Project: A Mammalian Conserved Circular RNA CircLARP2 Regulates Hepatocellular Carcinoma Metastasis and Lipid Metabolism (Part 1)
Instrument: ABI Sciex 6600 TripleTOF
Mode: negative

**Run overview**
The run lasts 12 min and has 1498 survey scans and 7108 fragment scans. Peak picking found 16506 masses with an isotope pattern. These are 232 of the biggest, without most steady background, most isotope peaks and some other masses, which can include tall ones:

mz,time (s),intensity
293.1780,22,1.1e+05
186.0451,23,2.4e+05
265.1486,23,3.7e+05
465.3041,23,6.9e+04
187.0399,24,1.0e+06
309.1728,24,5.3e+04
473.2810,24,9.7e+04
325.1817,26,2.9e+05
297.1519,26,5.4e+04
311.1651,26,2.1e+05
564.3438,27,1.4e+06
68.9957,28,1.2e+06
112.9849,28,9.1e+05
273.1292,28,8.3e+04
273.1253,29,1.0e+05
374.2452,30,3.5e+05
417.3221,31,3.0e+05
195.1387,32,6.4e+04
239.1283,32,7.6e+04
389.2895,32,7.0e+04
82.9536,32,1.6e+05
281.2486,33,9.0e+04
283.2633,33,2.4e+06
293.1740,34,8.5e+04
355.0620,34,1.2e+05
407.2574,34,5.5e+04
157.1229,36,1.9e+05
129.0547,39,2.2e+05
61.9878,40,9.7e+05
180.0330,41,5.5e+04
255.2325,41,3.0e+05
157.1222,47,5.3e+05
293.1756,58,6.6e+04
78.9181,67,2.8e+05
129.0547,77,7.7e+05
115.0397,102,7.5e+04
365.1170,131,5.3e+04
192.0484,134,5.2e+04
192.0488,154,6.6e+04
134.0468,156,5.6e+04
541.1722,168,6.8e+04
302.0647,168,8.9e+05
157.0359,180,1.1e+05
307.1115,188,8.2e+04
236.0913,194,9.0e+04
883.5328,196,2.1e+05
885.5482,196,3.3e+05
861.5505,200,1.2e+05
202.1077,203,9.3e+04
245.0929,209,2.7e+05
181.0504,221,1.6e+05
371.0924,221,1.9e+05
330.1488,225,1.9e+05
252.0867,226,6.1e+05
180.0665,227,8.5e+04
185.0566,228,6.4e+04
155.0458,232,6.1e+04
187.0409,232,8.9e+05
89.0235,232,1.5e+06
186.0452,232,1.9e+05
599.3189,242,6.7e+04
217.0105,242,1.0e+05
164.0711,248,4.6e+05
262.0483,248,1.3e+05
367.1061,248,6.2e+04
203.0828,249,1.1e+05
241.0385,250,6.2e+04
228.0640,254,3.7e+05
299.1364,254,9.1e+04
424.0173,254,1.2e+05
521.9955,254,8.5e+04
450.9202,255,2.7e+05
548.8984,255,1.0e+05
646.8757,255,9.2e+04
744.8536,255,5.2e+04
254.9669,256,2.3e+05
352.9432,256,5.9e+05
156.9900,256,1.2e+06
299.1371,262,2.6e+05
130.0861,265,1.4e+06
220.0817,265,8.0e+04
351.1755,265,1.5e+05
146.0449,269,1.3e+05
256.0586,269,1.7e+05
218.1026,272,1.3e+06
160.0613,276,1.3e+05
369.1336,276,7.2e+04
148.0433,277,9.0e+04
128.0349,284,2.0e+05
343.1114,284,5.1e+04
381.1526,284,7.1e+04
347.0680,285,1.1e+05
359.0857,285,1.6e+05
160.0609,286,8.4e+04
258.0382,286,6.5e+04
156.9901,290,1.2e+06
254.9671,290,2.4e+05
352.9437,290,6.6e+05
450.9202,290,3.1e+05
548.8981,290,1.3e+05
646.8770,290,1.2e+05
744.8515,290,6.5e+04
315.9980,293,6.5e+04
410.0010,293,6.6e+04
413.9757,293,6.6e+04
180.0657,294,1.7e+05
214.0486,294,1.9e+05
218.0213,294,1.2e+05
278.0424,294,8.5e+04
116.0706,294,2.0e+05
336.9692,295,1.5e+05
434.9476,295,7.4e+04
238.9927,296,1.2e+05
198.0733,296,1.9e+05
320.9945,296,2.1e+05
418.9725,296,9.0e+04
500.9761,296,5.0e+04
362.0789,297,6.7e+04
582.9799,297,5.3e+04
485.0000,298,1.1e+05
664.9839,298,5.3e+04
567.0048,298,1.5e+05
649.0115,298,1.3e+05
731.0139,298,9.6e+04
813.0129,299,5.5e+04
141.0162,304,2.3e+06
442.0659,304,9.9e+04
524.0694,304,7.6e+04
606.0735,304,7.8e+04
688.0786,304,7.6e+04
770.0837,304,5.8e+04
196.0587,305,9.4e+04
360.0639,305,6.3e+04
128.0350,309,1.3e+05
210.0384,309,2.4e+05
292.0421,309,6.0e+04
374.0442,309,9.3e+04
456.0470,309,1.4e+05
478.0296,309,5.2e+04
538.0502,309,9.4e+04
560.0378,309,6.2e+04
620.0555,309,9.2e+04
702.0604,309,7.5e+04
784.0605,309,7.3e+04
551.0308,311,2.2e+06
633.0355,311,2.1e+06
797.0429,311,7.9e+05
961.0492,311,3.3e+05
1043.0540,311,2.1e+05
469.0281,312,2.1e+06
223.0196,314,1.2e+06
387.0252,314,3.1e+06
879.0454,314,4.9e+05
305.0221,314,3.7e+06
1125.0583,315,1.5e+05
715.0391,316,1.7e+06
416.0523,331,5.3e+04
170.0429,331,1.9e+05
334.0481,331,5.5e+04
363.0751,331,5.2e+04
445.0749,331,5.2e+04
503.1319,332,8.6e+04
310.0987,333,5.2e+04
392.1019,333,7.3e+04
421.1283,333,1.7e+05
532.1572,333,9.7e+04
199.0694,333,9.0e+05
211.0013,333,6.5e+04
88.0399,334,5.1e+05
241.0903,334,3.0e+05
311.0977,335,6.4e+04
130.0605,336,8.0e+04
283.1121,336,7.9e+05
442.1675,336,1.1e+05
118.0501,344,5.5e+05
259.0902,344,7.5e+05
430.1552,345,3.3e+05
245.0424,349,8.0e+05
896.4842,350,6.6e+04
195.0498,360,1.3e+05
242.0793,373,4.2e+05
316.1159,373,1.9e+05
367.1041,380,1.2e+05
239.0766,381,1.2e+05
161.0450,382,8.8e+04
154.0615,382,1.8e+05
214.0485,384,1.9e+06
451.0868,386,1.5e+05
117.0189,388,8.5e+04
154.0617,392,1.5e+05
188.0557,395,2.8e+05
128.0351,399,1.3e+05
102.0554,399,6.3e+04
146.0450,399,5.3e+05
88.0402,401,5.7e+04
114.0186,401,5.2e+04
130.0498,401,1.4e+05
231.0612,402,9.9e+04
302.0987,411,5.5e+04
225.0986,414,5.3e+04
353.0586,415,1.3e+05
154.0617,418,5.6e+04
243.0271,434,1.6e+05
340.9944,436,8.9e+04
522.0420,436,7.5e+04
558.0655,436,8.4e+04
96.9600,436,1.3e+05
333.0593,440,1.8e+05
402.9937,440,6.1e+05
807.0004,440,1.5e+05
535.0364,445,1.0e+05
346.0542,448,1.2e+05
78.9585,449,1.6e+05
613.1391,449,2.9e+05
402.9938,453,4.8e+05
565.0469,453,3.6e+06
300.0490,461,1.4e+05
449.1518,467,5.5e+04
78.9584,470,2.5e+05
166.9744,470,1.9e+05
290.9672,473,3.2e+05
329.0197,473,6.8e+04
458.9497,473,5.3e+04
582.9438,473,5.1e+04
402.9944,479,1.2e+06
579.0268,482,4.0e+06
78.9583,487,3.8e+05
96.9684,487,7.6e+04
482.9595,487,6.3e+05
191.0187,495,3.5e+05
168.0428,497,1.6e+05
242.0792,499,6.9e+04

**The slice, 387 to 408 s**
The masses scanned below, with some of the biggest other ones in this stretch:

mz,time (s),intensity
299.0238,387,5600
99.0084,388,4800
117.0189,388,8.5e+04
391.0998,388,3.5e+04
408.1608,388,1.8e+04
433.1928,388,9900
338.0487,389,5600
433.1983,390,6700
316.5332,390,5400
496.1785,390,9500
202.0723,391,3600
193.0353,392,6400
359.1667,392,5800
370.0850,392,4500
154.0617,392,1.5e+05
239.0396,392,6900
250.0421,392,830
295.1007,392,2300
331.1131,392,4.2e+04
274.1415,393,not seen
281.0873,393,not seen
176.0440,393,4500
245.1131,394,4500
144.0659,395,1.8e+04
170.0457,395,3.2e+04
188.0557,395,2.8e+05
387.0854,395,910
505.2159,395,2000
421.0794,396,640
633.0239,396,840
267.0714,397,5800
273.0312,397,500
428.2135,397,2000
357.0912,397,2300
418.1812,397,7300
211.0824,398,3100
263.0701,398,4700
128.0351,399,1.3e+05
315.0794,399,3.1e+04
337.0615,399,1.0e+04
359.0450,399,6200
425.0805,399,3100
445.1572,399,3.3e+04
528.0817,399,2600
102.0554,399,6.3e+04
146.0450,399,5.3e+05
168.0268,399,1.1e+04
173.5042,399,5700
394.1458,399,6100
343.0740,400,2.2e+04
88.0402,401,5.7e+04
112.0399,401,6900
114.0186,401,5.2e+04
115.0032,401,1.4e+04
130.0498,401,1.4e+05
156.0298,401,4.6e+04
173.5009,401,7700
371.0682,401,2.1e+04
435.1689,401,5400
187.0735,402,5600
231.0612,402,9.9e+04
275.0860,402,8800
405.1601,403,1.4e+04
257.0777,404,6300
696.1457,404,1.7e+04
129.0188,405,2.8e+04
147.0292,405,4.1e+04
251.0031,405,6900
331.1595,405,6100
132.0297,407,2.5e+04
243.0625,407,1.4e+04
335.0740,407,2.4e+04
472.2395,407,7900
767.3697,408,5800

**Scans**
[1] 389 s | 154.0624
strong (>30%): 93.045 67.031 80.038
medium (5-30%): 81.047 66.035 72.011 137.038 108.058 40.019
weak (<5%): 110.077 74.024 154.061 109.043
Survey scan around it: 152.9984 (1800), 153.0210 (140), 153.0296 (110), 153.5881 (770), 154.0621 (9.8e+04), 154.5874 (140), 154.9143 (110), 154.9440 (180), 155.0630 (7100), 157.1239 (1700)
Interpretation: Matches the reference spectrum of histidine. Formula C6H9N3O2, ion [M-H]-, structure NC(Cc1cnc[nH]1)C(=O)O. Compound class: Carboxylic acids and derivatives.
Peaks:
- 66.035: C4H4N- (C2H4N2O2 lost)
- 67.031: C3H3N2- (C3H5NO2 lost)
- 74.024: C2H4NO2- glycinate
- 81.047: C4H5N2- from *Cc1cnc[nH]1
- 93.045: C5H5N2- (CH3NO2 lost)
- 108.058: C5H6N3- (CH2O2 lost)
- 154.061: C6H8N3O2- precursor

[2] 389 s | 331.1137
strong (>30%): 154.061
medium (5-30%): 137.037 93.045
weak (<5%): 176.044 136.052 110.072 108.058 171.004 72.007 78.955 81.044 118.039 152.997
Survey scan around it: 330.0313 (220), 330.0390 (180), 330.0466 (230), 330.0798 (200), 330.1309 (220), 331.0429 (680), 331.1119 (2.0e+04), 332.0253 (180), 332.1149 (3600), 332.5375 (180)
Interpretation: Appears at about the same time as scan 1, and together they fit one molecule, C6H9N3O2, as [M-H]- there and [2M+Na-2H]- here. Level 2: histidine | C6H9N3O2 | [2M+Na-2H]- | NC(Cc1cnc[nH]1)C(=O)O.
Peaks:
- 93.045: C5H5N2-
- 136.052: C6H6N3O- from *C(=O)C(N)Cc1cnc[nH]1
- 154.061: C6H8N3O2- (C6H8N3NaO2 lost)

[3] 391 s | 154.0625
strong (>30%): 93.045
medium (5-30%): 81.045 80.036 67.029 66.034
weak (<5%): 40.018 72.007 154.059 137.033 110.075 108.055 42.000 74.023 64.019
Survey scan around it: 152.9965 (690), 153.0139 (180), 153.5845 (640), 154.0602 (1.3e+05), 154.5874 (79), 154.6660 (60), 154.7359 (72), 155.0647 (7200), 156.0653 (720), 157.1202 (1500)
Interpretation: Level 2: histidine | C6H9N3O2 | [M-H]- | NC(Cc1cnc[nH]1)C(=O)O.
Peaks:
- 66.034: C4H4N- (C2H4N2O2 lost)
- 67.029: C3H3N2- (C3H5NO2 lost)
- 81.045: C4H5N2- from *Cc1cnc[nH]1
- 93.045: C5H5N2- (CH3NO2 lost)

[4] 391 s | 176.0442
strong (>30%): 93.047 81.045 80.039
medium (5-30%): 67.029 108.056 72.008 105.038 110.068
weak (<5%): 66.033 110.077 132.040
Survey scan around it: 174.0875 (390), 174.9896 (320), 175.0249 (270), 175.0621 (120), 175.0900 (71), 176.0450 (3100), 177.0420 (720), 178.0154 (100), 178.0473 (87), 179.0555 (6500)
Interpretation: Appears at about the same time as scan 1, and together they fit one molecule, C6H9N3O2, as [M-H]- there and [M+Na-2H]- here. [M+Na-2H]- of C6H9N3O2, probably histidine, NC(Cc1c[nH]cn1)C(=O)O. This ion alone may not settle the call. (p = 0.84).
Peaks:
- 66.033: C2H5NNa- (C4H2N2O2 lost)
- 72.008: C2H2NO2- (C4H5N2Na lost)
- 81.045: C4H5N2- from *Cc1c[nH]cn1
- 93.047: C5H5N2- (CH2NNaO2 lost)
- 108.056: C5H6N3- from *C(N)Cc1c[nH]cn1

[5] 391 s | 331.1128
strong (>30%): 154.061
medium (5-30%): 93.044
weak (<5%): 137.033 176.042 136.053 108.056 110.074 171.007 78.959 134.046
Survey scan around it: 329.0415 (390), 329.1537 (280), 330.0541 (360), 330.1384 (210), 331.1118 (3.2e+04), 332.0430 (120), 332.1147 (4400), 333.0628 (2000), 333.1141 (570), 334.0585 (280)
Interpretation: Appears at about the same time as scan 1, and together they fit one molecule, C6H9N3O2, as [M-H]- there and [2M+Na-2H]- here. [2M+Na-2H]-, C6H9N3O2, NC(Cc1cnc[nH]1)C(=O)O, histidine [level 2] No standard was run, so an isomer is possible.
Peaks:
- 93.044: C3H6N2Na-
- 137.033: C4H6N2NaO2- (C8H10N4O2 lost)

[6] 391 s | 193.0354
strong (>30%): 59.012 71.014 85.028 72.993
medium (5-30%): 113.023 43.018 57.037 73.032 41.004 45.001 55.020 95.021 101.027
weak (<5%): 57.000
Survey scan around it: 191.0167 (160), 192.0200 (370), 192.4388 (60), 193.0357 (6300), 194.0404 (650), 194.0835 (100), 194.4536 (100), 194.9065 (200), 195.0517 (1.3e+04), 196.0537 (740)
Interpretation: Best ion formula, uncertain: C6H9O7-. This ion alone may not settle the call. (p = 0.89).
Peaks:
- 41.004: C2HO- (C4H8O6 lost)
- 43.018: C2H3O- (C4H6O6 lost)
- 55.020: C3H3O- (C3H6O6 lost)
- 71.014: C3H3O2- (C3H6O5 lost)
- 72.993: C2HO3- (C4H8O4 lost)
- 85.028: C4H5O2- (C2H4O5 lost)

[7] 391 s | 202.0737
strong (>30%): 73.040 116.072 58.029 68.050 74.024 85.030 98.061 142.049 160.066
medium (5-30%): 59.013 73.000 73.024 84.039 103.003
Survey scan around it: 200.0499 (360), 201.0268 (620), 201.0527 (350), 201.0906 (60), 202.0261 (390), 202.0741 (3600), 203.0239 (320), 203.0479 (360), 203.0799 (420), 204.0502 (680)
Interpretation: Best ion formula, uncertain: C8H12NO5-. This ion alone may not settle the call. (p = 0.90).
Peaks:
- 58.029: C2H4NO- (C6H8O4 lost)
- 59.013: C2H3O2- (C6H9NO3 lost)
- 68.050: C4H6N- (C4H6O5 lost)
- 74.024: C2H4NO2- (C6H8O3 lost)
- 85.030: C4H5O2- (C4H7NO3 lost)
- 98.061: C5H8NO- (C3H4O4 lost)
- 103.003: C3H3O4- (C5H9NO lost)
- 116.072: C5H10NO2- (C3H2O3 lost)

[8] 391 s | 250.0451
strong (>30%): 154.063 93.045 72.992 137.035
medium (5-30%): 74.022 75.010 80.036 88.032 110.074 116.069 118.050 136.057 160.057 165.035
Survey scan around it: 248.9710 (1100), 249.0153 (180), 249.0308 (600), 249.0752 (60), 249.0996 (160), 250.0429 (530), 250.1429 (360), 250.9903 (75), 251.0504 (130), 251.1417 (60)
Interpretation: By mass alone: 118.050 C4H8NO3-, 72.992 C2HO3-. Candidate ion formulas, none certain: C10H8N3O5- 0.26. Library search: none. The spectrum may be mixed.

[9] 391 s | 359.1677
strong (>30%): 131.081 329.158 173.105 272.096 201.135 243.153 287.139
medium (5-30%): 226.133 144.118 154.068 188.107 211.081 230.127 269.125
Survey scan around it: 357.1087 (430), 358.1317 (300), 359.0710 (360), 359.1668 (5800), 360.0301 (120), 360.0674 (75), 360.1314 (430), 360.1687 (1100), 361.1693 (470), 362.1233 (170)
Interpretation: Losses from the precursor: CH2O to 329.158, C5H7NO3 to 230.127. No confident formula. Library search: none.

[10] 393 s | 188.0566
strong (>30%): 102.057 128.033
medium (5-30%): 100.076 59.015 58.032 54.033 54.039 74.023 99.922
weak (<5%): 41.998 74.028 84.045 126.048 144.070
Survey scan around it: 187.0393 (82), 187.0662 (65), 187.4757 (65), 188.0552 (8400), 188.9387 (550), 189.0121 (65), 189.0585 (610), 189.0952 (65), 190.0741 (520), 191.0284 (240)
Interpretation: Best ion formula, uncertain: C7H10NO5-. This ion alone may not settle the call. (p = 0.72).
Peaks:
- 41.998: CNO- (C6H10O4 lost)
- 59.015: C2H3O2- (C5H7NO3 lost)
- 84.045: C4H6NO- (C3H4O4 lost)
- 100.076: C5H10NO- (C2O4 lost)
- 102.057: C4H8NO2- (C3H2O3 lost)

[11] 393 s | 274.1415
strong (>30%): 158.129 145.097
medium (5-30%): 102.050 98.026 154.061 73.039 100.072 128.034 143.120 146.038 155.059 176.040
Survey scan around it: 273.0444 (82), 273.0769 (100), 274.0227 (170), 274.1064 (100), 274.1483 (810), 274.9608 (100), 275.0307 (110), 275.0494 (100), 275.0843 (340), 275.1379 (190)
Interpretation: Likely formula C11H21N3O5 ([M-H]-, ion C11H20N3O5-). A better scan would help confirm this. (p = 0.89).
Structure candidates for C11H21N3O5 [M-H]-, most likely first:
- lysylglutamic acid, NCCCCC(N)C(=O)NC(CCC(=O)O)C(=O)O: 11%
- not listed: 89%
Peaks:
- 128.034: C5H6NO3- (C6H14N2O2 lost)
- 143.120: C7H15N2O- (C4H5NO4 lost)
- 145.097: C6H13N2O2- (C5H7NO3 lost)
- 154.061: C6H8N3O2- (C5H12O3 lost)
- 158.129: C7H16N3O- (C4H4O4 lost)

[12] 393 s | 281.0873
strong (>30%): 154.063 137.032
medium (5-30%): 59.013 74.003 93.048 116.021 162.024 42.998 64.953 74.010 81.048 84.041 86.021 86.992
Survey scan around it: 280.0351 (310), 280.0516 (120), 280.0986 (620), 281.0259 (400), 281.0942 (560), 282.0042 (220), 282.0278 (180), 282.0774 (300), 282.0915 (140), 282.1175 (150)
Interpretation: By mass alone: 59.013 C2H3O2-. No confident formula. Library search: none.

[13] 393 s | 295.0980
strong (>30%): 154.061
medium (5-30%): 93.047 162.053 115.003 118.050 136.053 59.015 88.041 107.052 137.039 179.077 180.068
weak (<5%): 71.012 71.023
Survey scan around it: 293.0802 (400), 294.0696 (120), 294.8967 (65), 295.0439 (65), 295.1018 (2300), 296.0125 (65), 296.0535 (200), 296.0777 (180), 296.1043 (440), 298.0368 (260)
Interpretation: By mass alone: 118.050 C4H8NO3-, 115.003 C4H3O4-, 88.041 C3H6NO2-, 59.015 C2H3O2-. No confident formula. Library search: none.

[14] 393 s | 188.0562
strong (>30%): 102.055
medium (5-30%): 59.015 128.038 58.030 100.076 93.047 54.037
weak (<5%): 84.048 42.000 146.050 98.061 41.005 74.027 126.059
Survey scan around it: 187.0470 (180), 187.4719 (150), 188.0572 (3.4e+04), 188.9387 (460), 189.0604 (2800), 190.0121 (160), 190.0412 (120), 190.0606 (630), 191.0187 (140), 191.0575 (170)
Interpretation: Level 2: N-acetyl-dl-glutamic acid | C7H11NO5 | [M-H]- | OC(=O)CCC(N=C(C)O)C(=O)O A positional isomer or stereoisomer could give the same spectrum.
Peaks:
- 42.000: CNO- (C6H10O4 lost)
- 58.030: C2H4NO- (C5H6O4 lost)
- 59.015: C2H3O2- acetate or sugar cross-ring ion
- 98.061: C5H8NO- (C2H2O4 lost)
- 100.076: C5H10NO- (C2O4 lost)
- 102.055: C4H8NO2- (C3H2O3 lost)

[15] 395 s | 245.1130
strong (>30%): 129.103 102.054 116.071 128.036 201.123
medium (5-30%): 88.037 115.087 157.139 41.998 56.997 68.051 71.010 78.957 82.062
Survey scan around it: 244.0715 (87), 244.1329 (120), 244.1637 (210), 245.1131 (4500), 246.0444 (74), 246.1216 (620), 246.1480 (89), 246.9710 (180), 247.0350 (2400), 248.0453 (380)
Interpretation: Likely formula C10H18N2O5 ([M-H]-, ion C10H17N2O5-). (p = 0.95). Likely class: Carboxylic acids and derivatives.
Peaks:
- 41.998: CNO-
- 68.051: C4H6N- (C6H11NO5 lost)
- 115.087: C5H11N2O- (C5H6O4 lost)
- 116.071: C5H10NO2- (C5H7NO3 lost)
- 128.036: C5H6NO3- (C5H11NO2 lost)
- 129.103: C6H13N2O- (C4H4O4 lost)
- 201.123: C9H17N2O3- (CO2 lost)

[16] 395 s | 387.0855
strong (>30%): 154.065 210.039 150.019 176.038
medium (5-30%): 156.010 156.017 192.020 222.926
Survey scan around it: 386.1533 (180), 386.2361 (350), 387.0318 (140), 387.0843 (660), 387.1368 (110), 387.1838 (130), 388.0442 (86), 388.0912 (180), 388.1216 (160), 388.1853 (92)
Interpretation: Candidate ion formulas, none certain: C15H19N2O8S- 0.12. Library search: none.

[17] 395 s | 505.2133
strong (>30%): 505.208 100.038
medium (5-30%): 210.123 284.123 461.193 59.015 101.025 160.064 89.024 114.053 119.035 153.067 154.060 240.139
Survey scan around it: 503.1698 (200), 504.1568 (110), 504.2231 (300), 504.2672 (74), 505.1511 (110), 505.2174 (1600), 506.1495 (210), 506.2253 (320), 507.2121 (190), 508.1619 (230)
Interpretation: By mass alone: 101.025 C4H5O3-, 89.024 C3H5O3-, 59.015 C2H3O2-. Often a marker: 89.024 (lactate); isomers are possible. No confident formula. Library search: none.

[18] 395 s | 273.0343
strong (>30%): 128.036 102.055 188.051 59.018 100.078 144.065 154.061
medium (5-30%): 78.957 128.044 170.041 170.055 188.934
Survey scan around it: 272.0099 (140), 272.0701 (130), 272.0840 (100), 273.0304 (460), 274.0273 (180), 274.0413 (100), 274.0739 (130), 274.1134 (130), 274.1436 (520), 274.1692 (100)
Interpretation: No confident formula. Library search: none.

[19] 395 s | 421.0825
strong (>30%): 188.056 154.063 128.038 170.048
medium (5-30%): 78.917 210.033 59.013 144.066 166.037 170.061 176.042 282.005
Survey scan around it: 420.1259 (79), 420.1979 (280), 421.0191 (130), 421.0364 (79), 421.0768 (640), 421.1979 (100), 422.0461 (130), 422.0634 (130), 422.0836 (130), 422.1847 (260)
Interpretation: By mass alone: 59.013 C2H3O2-. Candidate ion formulas, none certain: C17H17N4O7S- 0.26. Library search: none.

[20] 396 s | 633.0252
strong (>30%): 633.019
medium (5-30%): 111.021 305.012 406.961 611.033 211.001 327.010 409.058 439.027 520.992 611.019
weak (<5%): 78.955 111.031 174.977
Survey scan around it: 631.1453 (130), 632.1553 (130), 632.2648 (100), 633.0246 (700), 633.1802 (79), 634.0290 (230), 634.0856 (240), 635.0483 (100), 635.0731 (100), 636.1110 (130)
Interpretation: Tentatively O=c1ccn(C2OC3COP(=O)(O)OC4C(COP(=O)(O)OC3C2O)OC(n2ccc(=O)[nH]c2=O)C4O)c(=O)[nH]1 (C18H22N4O16P2, [M+Na-2H]-). This ion alone may not settle the call. (p = 0.54)

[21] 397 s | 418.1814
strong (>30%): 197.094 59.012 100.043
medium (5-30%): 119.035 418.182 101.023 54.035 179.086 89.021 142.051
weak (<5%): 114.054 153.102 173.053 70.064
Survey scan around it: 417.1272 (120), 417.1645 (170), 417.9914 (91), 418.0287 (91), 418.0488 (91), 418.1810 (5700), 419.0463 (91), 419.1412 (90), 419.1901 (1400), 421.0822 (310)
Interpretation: Likely formula C17H29N3O9 ([M-H]-, ion C17H28N3O9-). (p = 0.82).
Structure candidates for C17H29N3O9 [M-H]-, most likely first:
- CC(=O)NC1C(OC(C)C(N)C(=O)N2CCCC2C(=O)O)OC(CO)C(O)C1O (in silico): 11%
- CC(=O)NC1C(OC(C)C(NC(=O)C2CCCN2)C(=O)O)OC(CO)C(O)C1O (in silico): 7%
- not listed: 82%
Peaks:
- 54.035: C3H4N-
- 119.035: C4H7O4-
- 142.051: C6H8NO3-
- 179.086: C14H11-
- 197.094: C9H13N2O3-
- 418.182: C17H28N3O9- precursor

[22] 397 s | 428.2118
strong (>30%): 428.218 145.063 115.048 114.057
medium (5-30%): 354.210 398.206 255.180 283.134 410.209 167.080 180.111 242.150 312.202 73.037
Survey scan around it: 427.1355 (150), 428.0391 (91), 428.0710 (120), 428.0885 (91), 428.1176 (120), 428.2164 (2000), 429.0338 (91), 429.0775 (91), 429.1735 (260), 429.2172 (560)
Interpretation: Likely formula C18H31N5O7 ([M-H]-, ion C18H30N5O7-). A better scan would help confirm this. (p = 0.77).
Peaks:
- 114.057: C5H8NO2-
- 145.063: C5H9N2O3-
- 242.150: C11H20N3O3- (C7H10N2O4 lost)
- 255.180: C12H23N4O2- (C6H7NO5 lost)
- 398.206: C17H28N5O6- (CH2O lost)
- 428.218: C18H30N5O7- precursor

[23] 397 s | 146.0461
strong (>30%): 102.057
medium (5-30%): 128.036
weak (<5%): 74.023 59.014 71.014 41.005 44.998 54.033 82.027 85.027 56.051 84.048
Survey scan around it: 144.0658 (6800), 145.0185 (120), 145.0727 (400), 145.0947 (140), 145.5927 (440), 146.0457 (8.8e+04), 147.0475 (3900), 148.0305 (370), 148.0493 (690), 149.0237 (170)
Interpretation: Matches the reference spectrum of glutamic acid. Formula C5H9NO4, ion [M-H]-, structure NC(CCC(=O)O)C(=O)O.
Peaks:
- 44.998: CHO2- (C4H7NO2 lost)
- 59.014: C2H3O2- acetate or sugar cross-ring ion
- 71.014: C3H3O2- (C2H5NO2 lost)
- 102.057: C4H8NO2- (CO2 lost)
- 128.036: C5H6NO3- (H2O lost)

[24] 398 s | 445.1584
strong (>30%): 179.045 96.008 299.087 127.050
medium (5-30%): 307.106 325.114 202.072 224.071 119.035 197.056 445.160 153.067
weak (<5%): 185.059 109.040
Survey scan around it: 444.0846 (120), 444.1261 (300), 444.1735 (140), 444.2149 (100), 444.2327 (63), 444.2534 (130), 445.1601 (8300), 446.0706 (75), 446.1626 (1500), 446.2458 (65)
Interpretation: Likely metal adduct ion. (p = 0.53)

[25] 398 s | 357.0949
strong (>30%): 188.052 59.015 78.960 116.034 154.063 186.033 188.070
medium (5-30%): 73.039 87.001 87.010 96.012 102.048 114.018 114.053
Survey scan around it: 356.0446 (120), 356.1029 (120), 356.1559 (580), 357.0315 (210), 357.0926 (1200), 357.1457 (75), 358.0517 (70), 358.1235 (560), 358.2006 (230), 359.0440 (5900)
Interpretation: By mass alone: 116.034 C4H6NO3-, 59.015 C2H3O2-. No confident formula. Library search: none.

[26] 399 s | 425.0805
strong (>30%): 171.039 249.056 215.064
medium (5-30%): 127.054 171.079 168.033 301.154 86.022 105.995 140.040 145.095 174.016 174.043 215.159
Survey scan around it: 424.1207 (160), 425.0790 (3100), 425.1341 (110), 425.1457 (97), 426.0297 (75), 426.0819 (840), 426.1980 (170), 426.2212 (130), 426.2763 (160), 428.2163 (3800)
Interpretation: Candidate ion formulas, none certain: C13H21N4O8S2- 0.21. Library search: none.

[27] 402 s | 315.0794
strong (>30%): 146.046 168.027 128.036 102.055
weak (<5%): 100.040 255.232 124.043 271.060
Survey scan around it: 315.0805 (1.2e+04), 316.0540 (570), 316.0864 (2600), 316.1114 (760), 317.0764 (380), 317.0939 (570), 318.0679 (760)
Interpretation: Appears at about the same time as scan 23, and together they fit one molecule, C5H9NO4, as [M-H]- there and [2M+Na-2H]- here. Going by this scan only: By mass alone: 128.036 C5H6NO3-, 102.055 C4H8NO2-. No confident formula. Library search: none.

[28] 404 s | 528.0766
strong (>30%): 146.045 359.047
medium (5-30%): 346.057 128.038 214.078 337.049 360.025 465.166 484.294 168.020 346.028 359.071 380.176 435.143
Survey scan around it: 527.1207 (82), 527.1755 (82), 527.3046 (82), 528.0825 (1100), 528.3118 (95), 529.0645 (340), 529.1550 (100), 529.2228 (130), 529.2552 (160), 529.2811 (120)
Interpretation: No confident formula. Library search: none.

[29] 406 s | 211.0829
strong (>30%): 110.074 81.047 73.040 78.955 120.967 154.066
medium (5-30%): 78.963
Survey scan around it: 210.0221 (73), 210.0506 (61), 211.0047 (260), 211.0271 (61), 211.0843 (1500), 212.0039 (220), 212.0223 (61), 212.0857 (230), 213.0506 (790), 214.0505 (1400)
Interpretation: [M-H]- of C8H12N4O3; a weak lead is Gly-his, NCC(=O)NC(Cc1cnc[nH]1)C(=O)O or something close to it. (p = 0.52). Likely class: Carboxylic acids and derivatives.
Peaks:
- 73.040: C2H5N2O- (C6H6N2O2 lost)
- 81.047: C4H5N2- (C4H6N2O3 lost)

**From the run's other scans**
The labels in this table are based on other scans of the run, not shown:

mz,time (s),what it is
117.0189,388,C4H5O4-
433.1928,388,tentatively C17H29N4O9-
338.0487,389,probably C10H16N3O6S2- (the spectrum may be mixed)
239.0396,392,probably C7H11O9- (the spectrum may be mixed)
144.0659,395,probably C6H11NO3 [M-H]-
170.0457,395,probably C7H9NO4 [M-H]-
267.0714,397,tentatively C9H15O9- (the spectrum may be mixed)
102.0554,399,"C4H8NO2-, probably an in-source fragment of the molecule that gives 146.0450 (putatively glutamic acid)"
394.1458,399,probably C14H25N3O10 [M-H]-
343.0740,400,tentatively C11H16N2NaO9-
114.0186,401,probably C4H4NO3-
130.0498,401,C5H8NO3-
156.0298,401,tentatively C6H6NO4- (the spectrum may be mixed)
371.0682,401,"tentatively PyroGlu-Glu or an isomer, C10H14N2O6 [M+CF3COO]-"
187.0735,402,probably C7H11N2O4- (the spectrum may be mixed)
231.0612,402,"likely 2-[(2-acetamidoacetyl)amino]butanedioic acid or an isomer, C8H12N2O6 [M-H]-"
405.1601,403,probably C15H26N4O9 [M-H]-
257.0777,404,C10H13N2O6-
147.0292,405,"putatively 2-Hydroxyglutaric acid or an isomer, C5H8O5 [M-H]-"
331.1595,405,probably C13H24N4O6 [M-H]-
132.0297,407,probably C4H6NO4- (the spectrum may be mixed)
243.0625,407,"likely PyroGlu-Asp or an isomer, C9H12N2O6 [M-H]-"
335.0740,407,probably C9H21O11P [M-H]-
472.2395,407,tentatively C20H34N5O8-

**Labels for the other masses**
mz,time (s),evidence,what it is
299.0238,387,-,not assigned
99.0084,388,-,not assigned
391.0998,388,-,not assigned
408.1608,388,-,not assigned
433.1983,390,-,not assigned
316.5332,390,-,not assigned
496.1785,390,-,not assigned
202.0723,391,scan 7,tentatively C8H12NO5-
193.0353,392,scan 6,tentatively C6H9O7-
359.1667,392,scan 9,not assigned
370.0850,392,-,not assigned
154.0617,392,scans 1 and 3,"putatively histidine, C6H9N3O2 [M-H]-"
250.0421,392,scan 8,not assigned
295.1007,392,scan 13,not assigned
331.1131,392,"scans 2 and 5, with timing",probably [2M+Na-2H]- of the molecule that gives 154.0617 (putatively histidine)
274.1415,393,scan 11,"probably C11H21N3O5 [M-H]- (not in the survey scan, so doubtful)"
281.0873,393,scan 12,not assigned
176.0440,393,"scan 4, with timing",probably [M+Na-2H]- of the molecule that gives 154.0617 (putatively histidine)
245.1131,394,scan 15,probably C10H18N2O5 [M-H]-
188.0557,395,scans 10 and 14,"putatively N-acetyl-dl-glutamic acid, C7H11NO5 [M-H]-"
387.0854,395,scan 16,not assigned
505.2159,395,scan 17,not assigned
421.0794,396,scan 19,not assigned
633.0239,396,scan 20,"tentatively O=c1ccn(C2OC3COP(=O)(O)OC4C(COP(=O)(O)OC3C2O)OC(n2ccc(=O)[nH]c2=O)C4O)c(=O)[nH]1, C18H22N4O16P2 [M+Na-2H]-"
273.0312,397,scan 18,not assigned
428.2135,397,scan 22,probably C18H31N5O7 [M-H]-
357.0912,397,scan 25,not assigned
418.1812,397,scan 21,probably C17H29N3O9 [M-H]-
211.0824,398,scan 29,"tentatively Gly-his or an isomer, C8H12N4O3 [M-H]-"
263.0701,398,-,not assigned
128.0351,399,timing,probably [M-H-H2O]- of the molecule that gives 146.0450 (putatively glutamic acid)
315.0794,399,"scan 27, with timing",probably [2M+Na-2H]- of the molecule that gives 146.0450 (putatively glutamic acid)
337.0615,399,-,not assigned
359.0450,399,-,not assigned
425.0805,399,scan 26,not assigned
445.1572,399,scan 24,probably a metal adduct ion
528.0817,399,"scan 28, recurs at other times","not assigned (perhaps background, or a peak's tail)"
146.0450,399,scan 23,"putatively glutamic acid, C5H9NO4 [M-H]-"
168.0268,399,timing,probably [M+Na-2H]- of the molecule that gives 146.0450 (putatively glutamic acid)
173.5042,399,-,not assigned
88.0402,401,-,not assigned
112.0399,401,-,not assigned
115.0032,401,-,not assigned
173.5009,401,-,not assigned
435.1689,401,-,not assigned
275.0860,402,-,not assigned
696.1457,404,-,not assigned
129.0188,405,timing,probably [M-H-H2O]- of the molecule that gives 147.0292 (putatively 2-Hydroxyglutaric acid or an isomer)
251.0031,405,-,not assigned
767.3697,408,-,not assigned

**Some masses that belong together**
- At 392 s, 3 masses probably come from one molecule, putatively histidine (C6H9N3O2): 154.0617 [M-H]-, 176.0440 [M+Na-2H]- and 331.1131 [2M+Na-2H]-.
- At 399 s, 5 masses probably come from one molecule, putatively glutamic acid (C5H9NO4): 146.0450 [M-H]-, 168.0268 [M+Na-2H]-, 128.0351 [M-H-H2O]-, 315.0794 [2M+Na-2H]- and 102.0554 fragment.
- At 405 s, 2 masses probably come from one molecule, putatively 2-Hydroxyglutaric acid or an isomer (C5H8O5): 147.0292 [M-H]- and 129.0188 [M-H-H2O]-.